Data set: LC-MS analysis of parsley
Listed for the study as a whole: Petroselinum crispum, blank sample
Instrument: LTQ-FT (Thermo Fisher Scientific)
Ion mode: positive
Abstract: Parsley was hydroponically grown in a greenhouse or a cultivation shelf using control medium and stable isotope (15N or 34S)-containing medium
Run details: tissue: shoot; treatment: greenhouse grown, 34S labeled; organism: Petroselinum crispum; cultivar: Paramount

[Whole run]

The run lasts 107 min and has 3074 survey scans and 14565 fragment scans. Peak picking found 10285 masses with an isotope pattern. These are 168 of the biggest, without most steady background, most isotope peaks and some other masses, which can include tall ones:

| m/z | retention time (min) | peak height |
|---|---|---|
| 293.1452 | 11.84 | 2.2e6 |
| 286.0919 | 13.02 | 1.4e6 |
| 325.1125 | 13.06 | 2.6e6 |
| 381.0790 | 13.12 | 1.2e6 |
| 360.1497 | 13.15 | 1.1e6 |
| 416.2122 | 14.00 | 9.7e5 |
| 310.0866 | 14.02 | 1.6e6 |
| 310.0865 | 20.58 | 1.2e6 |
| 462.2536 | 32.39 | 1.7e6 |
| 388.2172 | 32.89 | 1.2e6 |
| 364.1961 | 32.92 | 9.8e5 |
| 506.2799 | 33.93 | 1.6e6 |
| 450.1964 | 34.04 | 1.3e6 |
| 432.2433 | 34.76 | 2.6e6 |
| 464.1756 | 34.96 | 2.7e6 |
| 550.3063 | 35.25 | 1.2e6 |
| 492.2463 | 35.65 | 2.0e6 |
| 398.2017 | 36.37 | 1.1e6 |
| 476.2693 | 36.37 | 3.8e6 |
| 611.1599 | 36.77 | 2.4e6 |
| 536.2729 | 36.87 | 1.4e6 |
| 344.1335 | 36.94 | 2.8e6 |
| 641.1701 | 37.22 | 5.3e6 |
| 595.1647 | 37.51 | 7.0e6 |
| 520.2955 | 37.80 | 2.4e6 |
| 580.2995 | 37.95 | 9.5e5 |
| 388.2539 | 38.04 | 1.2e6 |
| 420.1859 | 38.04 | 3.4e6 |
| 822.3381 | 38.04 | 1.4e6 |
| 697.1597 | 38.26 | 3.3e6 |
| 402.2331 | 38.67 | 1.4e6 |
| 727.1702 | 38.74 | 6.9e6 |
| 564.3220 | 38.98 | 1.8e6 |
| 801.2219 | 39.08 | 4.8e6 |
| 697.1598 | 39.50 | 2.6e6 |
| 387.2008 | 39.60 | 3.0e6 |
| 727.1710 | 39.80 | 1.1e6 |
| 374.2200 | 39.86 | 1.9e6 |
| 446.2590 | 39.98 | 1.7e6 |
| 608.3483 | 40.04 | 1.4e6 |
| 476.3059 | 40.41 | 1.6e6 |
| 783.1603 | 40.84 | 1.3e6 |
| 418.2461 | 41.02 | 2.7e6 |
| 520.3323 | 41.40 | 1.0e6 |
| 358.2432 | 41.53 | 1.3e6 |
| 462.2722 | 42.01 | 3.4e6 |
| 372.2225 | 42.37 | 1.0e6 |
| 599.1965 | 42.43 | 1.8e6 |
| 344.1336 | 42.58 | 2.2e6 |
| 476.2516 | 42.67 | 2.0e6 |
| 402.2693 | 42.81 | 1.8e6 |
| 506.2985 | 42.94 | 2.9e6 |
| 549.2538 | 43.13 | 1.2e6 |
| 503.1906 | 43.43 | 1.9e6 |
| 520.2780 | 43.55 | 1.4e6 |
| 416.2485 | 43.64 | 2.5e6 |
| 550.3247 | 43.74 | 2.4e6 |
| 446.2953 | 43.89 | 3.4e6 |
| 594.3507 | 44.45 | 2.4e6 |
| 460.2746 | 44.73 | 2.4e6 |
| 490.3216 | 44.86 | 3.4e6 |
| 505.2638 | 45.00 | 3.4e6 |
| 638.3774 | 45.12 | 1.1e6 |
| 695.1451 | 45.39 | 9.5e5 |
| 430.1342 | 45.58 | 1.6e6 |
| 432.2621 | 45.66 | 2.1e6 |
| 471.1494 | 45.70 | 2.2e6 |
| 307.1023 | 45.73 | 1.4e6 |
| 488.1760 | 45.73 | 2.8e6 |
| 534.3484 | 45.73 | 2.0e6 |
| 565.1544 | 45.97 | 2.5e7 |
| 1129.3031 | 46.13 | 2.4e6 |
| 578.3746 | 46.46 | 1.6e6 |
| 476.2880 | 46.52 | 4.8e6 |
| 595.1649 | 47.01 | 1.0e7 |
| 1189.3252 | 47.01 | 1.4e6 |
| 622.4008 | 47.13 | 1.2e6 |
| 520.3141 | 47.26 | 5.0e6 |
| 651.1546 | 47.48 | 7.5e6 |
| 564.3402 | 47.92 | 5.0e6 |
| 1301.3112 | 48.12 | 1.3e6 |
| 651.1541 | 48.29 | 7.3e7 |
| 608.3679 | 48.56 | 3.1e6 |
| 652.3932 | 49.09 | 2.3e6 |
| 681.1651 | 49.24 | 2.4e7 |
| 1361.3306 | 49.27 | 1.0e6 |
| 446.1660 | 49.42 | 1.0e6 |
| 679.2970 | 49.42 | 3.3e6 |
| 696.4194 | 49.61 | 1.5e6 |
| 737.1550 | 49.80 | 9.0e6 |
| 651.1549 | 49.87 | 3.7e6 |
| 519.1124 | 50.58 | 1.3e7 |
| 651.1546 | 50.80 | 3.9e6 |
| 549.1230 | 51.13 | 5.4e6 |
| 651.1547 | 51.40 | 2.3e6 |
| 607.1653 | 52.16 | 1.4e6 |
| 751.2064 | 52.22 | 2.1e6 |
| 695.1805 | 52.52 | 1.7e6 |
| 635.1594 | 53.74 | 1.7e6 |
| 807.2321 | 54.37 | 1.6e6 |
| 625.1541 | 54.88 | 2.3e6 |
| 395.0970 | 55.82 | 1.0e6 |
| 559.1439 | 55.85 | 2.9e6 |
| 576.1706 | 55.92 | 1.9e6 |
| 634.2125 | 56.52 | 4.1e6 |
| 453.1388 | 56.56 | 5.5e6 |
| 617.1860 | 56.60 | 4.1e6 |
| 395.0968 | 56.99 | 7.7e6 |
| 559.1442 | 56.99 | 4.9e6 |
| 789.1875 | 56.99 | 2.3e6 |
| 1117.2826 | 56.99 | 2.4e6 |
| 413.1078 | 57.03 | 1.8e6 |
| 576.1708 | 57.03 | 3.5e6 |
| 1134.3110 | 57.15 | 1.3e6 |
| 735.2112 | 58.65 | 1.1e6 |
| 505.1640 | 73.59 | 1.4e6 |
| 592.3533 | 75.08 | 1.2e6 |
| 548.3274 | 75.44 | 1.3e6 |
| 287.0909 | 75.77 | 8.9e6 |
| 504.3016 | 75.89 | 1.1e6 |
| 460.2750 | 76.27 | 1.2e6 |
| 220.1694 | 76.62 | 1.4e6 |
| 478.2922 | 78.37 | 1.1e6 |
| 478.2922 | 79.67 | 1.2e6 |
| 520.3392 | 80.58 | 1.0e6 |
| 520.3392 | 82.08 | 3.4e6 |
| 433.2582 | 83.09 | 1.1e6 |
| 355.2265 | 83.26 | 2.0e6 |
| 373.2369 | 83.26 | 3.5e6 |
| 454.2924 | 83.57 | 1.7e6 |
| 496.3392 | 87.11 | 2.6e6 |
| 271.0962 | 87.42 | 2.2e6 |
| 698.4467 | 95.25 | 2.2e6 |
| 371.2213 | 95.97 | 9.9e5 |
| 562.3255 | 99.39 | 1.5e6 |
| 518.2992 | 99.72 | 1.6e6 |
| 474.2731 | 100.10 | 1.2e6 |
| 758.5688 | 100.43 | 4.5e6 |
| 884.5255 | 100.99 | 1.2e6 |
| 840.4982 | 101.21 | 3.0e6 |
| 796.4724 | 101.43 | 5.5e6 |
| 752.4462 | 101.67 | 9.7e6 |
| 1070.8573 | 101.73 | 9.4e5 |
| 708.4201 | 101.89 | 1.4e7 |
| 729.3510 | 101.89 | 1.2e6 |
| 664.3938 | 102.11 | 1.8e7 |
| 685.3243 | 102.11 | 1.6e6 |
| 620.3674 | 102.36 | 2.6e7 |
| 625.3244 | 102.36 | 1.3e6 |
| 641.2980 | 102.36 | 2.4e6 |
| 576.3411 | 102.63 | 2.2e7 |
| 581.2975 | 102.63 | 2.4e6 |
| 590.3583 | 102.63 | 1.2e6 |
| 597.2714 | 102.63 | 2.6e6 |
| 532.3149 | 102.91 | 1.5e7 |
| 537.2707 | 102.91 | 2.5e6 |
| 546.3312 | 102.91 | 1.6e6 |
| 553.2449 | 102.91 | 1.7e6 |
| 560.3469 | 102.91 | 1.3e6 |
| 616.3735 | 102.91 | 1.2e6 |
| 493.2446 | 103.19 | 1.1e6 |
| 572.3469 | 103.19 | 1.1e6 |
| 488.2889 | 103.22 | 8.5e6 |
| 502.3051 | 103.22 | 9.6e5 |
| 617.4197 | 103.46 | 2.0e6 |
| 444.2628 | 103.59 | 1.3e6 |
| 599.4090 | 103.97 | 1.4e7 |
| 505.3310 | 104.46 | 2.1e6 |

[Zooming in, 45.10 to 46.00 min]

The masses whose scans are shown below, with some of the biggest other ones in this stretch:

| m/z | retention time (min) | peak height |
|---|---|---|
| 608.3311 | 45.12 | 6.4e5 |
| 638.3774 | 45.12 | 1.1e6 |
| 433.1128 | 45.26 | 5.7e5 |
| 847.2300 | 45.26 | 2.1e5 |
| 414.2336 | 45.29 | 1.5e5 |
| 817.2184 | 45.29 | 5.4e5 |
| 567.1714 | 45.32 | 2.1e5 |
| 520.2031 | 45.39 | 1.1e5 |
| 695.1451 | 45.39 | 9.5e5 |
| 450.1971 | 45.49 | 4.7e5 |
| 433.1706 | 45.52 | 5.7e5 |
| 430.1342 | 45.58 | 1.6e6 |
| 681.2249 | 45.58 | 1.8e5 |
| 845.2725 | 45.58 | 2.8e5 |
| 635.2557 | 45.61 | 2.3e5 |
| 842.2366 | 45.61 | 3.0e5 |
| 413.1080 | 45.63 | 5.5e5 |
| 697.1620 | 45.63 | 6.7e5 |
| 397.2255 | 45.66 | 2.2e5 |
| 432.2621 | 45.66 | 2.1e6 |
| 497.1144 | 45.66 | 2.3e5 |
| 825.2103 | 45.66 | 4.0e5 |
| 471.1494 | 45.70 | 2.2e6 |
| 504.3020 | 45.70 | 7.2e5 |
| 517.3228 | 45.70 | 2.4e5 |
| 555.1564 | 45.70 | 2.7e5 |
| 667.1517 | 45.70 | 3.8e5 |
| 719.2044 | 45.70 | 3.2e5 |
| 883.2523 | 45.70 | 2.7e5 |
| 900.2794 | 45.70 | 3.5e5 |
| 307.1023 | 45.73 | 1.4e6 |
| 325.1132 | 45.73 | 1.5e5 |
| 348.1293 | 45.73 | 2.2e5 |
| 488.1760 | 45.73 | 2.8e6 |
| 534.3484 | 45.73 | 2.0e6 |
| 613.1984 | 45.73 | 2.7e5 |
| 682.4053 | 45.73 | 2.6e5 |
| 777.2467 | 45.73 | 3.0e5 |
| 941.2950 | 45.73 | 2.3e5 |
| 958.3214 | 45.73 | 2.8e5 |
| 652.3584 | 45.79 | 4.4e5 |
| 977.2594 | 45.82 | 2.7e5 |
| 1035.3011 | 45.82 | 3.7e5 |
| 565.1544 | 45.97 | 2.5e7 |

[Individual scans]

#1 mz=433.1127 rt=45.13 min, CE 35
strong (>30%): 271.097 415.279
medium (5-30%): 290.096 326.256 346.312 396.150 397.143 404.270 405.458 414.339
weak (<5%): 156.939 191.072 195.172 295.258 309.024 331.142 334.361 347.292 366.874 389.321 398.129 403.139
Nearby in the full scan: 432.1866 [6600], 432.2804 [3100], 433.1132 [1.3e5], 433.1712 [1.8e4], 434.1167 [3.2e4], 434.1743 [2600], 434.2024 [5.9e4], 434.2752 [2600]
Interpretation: Ion formula probably C21H21O10+. Much of the strong signal is not assigned to this ion.

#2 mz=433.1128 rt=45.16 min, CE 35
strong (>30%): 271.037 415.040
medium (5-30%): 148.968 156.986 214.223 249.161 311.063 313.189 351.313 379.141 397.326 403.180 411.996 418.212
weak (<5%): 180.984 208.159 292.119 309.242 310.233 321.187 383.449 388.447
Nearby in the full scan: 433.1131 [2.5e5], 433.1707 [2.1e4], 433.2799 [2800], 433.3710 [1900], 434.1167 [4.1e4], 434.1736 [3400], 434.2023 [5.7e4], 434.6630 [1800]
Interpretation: Ion formula probably C21H21O10+. A better scan would help confirm this. Much of the strong signal is not assigned to this ion.

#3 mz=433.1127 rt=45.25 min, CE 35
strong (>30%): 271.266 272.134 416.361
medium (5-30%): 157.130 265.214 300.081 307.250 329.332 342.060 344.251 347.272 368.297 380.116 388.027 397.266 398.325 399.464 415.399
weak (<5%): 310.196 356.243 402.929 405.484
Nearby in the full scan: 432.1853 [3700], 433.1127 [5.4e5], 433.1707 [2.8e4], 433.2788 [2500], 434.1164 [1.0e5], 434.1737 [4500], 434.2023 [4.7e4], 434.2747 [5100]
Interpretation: Ion formula probably C21H21O10+. Much of the strong signal is not assigned to this ion.

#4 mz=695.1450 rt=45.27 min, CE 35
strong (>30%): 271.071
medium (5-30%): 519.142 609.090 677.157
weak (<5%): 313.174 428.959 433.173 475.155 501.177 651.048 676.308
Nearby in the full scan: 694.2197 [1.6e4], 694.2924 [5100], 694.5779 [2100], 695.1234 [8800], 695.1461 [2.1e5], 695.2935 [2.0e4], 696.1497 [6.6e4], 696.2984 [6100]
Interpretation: Ion formula probably C30H31O19+. A better scan would help confirm this. Much of the strong signal is not assigned to this ion.

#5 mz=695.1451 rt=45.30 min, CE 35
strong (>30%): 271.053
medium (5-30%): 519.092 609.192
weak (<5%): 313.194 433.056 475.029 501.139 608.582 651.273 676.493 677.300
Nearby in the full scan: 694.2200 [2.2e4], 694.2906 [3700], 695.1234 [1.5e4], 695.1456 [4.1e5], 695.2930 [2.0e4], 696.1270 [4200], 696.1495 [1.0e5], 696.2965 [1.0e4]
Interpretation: Ion formula probably C30H31O19+. A better scan would help confirm this.

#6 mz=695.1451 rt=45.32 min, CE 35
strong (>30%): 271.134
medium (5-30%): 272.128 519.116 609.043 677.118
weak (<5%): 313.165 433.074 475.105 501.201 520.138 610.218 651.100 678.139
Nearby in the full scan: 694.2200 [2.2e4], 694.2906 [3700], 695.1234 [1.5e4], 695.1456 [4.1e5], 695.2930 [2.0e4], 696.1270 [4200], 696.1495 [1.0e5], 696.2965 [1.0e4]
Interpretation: C30H31O19+; most likely C30H30O19 as [M+H]+. No structure assigned. A better scan would help confirm this.
Peaks: 271.134: C17H19O3+
Structure candidates for C30H30O19 [M+H]+, most likely first: Apigenin 7-glucuronide-4'-(6''-malonylglucoside), O=C(O)CC(=O)OCC1OC(Oc2ccc(-c3cc(=O)c4c(O)cc(OC5OC(C(=O)O)C(O)C(O)C5O)cc4o3)cc2)C(O)C(O)C1O, p=0.11; none of these, p=0.89

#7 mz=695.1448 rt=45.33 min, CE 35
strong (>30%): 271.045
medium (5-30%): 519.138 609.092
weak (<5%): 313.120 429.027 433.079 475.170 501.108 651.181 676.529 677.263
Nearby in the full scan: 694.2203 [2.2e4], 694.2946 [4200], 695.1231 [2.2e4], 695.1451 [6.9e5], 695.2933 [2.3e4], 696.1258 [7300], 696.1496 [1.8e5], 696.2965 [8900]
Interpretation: C30H31O19+; most likely C30H30O19 as [M+H]+. No structure assigned. A better scan would help confirm this.
Peaks: 271.045: C11H11O8+
Structure candidates for C30H30O19 [M+H]+, most likely first: Apigenin 7-glucuronide-4'-(6''-malonylglucoside), O=C(O)CC(=O)OCC1OC(Oc2ccc(-c3cc(=O)c4c(O)cc(OC5OC(C(=O)O)C(O)C(O)C5O)cc4o3)cc2)C(O)C(O)C1O, p=0.11; none of these, p=0.89

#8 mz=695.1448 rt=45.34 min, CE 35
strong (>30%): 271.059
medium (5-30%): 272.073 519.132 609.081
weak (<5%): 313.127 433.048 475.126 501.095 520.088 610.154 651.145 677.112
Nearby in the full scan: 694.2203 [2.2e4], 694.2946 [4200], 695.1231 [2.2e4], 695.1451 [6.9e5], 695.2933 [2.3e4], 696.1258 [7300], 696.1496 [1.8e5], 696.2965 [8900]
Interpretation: C30H31O19+; most likely C30H30O19 as [M+H]+. No structure assigned.
Peaks: 271.059: C15H11O5+
Structure candidates for C30H30O19 [M+H]+, most likely first: Apigenin 7-glucuronide-4'-(6''-malonylglucoside), O=C(O)CC(=O)OCC1OC(Oc2ccc(-c3cc(=O)c4c(O)cc(OC5OC(C(=O)O)C(O)C(O)C5O)cc4o3)cc2)C(O)C(O)C1O, p=0.16; none of these, p=0.84

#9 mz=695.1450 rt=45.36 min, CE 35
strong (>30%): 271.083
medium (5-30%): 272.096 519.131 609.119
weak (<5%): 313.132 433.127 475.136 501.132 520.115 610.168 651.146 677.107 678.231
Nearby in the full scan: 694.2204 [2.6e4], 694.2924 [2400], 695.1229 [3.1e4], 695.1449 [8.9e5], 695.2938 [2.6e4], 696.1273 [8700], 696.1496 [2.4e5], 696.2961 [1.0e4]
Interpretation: Ion formula probably C30H31O19+. A better scan would help confirm this.

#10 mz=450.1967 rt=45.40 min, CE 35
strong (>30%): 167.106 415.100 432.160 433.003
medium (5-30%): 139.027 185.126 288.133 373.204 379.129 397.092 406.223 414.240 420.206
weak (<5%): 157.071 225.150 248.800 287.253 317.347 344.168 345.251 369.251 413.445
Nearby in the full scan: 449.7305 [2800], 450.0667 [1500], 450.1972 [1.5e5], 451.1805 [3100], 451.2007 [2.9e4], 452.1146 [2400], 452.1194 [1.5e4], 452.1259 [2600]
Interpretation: Ion formula probably C19H32NO11+. Much of the strong signal is not assigned to this ion.

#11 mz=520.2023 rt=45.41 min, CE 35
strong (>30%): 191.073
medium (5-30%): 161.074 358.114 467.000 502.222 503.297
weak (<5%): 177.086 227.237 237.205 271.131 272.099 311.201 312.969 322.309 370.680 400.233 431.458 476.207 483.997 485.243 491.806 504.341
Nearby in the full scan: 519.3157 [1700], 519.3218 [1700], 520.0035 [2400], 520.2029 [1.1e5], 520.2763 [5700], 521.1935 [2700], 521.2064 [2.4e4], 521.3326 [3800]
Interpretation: Ion formula probably C22H34NO13+.
Peaks: 358.114: C15H20NO9+ (C7H14O4 lost); 191.073: C14H9N+•

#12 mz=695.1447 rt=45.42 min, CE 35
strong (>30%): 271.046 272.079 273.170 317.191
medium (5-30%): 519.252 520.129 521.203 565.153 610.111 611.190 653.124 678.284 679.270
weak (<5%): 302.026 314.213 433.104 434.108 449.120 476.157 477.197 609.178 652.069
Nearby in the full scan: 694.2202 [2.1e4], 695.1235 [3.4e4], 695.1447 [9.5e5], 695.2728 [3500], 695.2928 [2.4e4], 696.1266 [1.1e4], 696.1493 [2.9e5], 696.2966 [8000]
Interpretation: Ion formula probably C30H31O19+. A better scan would help confirm this.

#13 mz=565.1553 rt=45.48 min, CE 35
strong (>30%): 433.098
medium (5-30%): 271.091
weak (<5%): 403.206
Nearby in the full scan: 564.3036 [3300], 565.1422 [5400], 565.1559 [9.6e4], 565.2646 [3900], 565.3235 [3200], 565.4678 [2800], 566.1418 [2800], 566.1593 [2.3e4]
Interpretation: [M+H]+ of C26H28O14; a weak lead is Apiin, O=c1cc(-c2ccc(O)cc2)oc2cc(OC3OC(CO)C(O)C(O)C3OC3OCC(O)(CO)C3O)cc(O)c12 or something close to it. A better scan would help confirm this.
Peaks: 433.098: C17H21O13+ (C9H8O lost)

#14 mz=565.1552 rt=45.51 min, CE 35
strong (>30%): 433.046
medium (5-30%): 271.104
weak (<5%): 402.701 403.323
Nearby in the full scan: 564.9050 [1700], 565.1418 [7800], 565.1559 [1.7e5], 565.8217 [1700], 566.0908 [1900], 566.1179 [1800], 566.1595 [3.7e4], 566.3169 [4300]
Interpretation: Composition C26H29O14+; not identified further. A better scan would help confirm this. Much of the strong signal is not assigned to this ion.

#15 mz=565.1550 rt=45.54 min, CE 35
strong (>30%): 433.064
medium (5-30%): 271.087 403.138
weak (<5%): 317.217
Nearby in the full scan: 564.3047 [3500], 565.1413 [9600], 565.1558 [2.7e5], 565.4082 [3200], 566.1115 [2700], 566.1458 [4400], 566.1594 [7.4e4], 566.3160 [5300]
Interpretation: Composition C26H29O14+; not identified further. A better scan would help confirm this.

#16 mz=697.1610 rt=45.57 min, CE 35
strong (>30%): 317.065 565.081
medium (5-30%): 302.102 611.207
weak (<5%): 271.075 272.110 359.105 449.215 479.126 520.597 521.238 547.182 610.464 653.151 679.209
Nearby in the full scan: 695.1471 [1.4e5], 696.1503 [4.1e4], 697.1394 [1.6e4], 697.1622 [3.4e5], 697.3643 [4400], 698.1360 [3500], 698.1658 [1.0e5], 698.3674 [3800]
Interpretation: Formula candidates: C27H35N2NaO16P+, score 0.09.

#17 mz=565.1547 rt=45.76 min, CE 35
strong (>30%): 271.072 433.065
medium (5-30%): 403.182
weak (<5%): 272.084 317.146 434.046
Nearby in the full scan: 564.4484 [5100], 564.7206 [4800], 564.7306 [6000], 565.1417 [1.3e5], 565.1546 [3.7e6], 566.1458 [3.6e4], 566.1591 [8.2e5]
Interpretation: Ion formula probably C26H29O14+. A better scan would help confirm this. Much of the strong signal is not assigned to this ion.

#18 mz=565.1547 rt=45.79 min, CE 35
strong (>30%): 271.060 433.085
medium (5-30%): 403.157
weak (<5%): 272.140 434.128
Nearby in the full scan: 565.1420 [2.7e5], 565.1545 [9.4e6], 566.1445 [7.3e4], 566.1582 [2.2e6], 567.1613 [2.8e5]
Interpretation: Ion formula probably C26H29O14+.
Peaks: 271.060: C15H11O5+
Structure candidates, most likely first: Apiin, O=c1cc(-c2ccc(O)cc2)oc2cc(OC3OC(CO)C(O)C(O)C3OC3OCC(O)(CO)C3O)cc(O)c12 as [M+H]+, p=0.26; Pelargonidin 3-lathyroside, OCC1OC(Oc2cc3c(O)cc(O)cc3[o+]c2-c2ccc(O)cc2)C(OC2OCC(O)C(O)C2O)C(O)C1O as [M]+, p=0.04; none of these, p=0.70

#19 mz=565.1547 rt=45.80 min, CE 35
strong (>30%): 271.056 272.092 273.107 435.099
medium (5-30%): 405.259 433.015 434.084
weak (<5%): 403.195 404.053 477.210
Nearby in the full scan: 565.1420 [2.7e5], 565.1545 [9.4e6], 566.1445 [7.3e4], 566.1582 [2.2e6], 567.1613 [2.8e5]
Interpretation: Ion formula probably C26H29O14+. A better scan would help confirm this. Much of the strong signal is not assigned to this ion.

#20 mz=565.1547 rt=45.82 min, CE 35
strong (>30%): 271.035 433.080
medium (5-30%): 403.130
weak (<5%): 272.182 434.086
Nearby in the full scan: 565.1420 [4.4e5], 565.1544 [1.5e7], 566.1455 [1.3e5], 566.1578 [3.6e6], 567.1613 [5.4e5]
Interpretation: Ion formula probably C26H29O14+. A better scan would help confirm this. Much of the strong signal is not assigned to this ion.

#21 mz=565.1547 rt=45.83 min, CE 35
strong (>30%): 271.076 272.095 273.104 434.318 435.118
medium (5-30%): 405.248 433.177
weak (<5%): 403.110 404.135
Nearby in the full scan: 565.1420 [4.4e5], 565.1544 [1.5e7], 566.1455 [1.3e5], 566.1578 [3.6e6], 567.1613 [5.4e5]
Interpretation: Ion formula probably C26H29O14+. A better scan would help confirm this. Much of the strong signal is not assigned to this ion.

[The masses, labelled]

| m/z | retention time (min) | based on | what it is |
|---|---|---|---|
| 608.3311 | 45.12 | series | likely a PEG-type polymer or detergent, one of a series 44.026 Da apart in neutral mass |
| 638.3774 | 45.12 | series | likely a PEG-type polymer or detergent, one of a series 44.026 Da apart in neutral mass |
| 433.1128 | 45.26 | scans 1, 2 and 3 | tentatively C21H21O10+ (the spectrum may be mixed) |
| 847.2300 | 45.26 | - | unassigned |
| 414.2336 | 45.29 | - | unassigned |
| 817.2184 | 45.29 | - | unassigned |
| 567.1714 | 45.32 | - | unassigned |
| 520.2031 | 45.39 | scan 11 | tentatively C22H34NO13+ |
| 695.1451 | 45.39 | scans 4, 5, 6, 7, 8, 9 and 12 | probably C30H30O19 [M+H]+ |
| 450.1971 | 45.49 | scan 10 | tentatively C19H32NO11+ (the spectrum may be mixed) |
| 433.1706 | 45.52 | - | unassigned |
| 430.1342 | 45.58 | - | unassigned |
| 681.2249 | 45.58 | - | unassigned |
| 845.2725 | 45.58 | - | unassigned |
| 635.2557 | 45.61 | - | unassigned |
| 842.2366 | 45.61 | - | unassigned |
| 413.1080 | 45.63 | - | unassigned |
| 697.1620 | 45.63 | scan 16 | unassigned |
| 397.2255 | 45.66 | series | likely a PEG-type polymer or detergent, one of a series 44.026 Da apart in neutral mass |
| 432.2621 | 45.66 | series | likely a PEG-type polymer or detergent, one of a series 44.026 Da apart in neutral mass |
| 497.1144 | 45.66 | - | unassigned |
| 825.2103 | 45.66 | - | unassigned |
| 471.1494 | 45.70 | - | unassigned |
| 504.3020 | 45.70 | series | likely a PEG-type polymer or detergent, one of a series 44.026 Da apart in neutral mass |
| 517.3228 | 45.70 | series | likely a PEG-type polymer or detergent, one of a series 44.026 Da apart in neutral mass |
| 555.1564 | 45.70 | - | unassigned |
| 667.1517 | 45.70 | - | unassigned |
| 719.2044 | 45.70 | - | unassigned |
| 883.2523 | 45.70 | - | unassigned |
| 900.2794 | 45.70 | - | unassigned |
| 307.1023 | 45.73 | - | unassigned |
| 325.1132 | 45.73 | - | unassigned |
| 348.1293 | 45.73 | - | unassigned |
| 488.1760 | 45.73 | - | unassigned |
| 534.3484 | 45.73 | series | likely a PEG-type polymer or detergent, one of a series 44.026 Da apart in neutral mass |
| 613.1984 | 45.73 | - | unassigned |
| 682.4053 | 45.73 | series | likely a PEG-type polymer or detergent, one of a series 44.026 Da apart in neutral mass |
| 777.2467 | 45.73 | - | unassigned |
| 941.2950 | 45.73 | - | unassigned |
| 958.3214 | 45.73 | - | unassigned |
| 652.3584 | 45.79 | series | likely a PEG-type polymer or detergent, one of a series 44.026 Da apart in neutral mass |
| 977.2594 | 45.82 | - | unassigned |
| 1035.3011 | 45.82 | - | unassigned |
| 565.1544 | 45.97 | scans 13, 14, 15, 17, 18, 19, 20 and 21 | tentatively Apiin or an isomer, C26H28O14 [M+H]+ |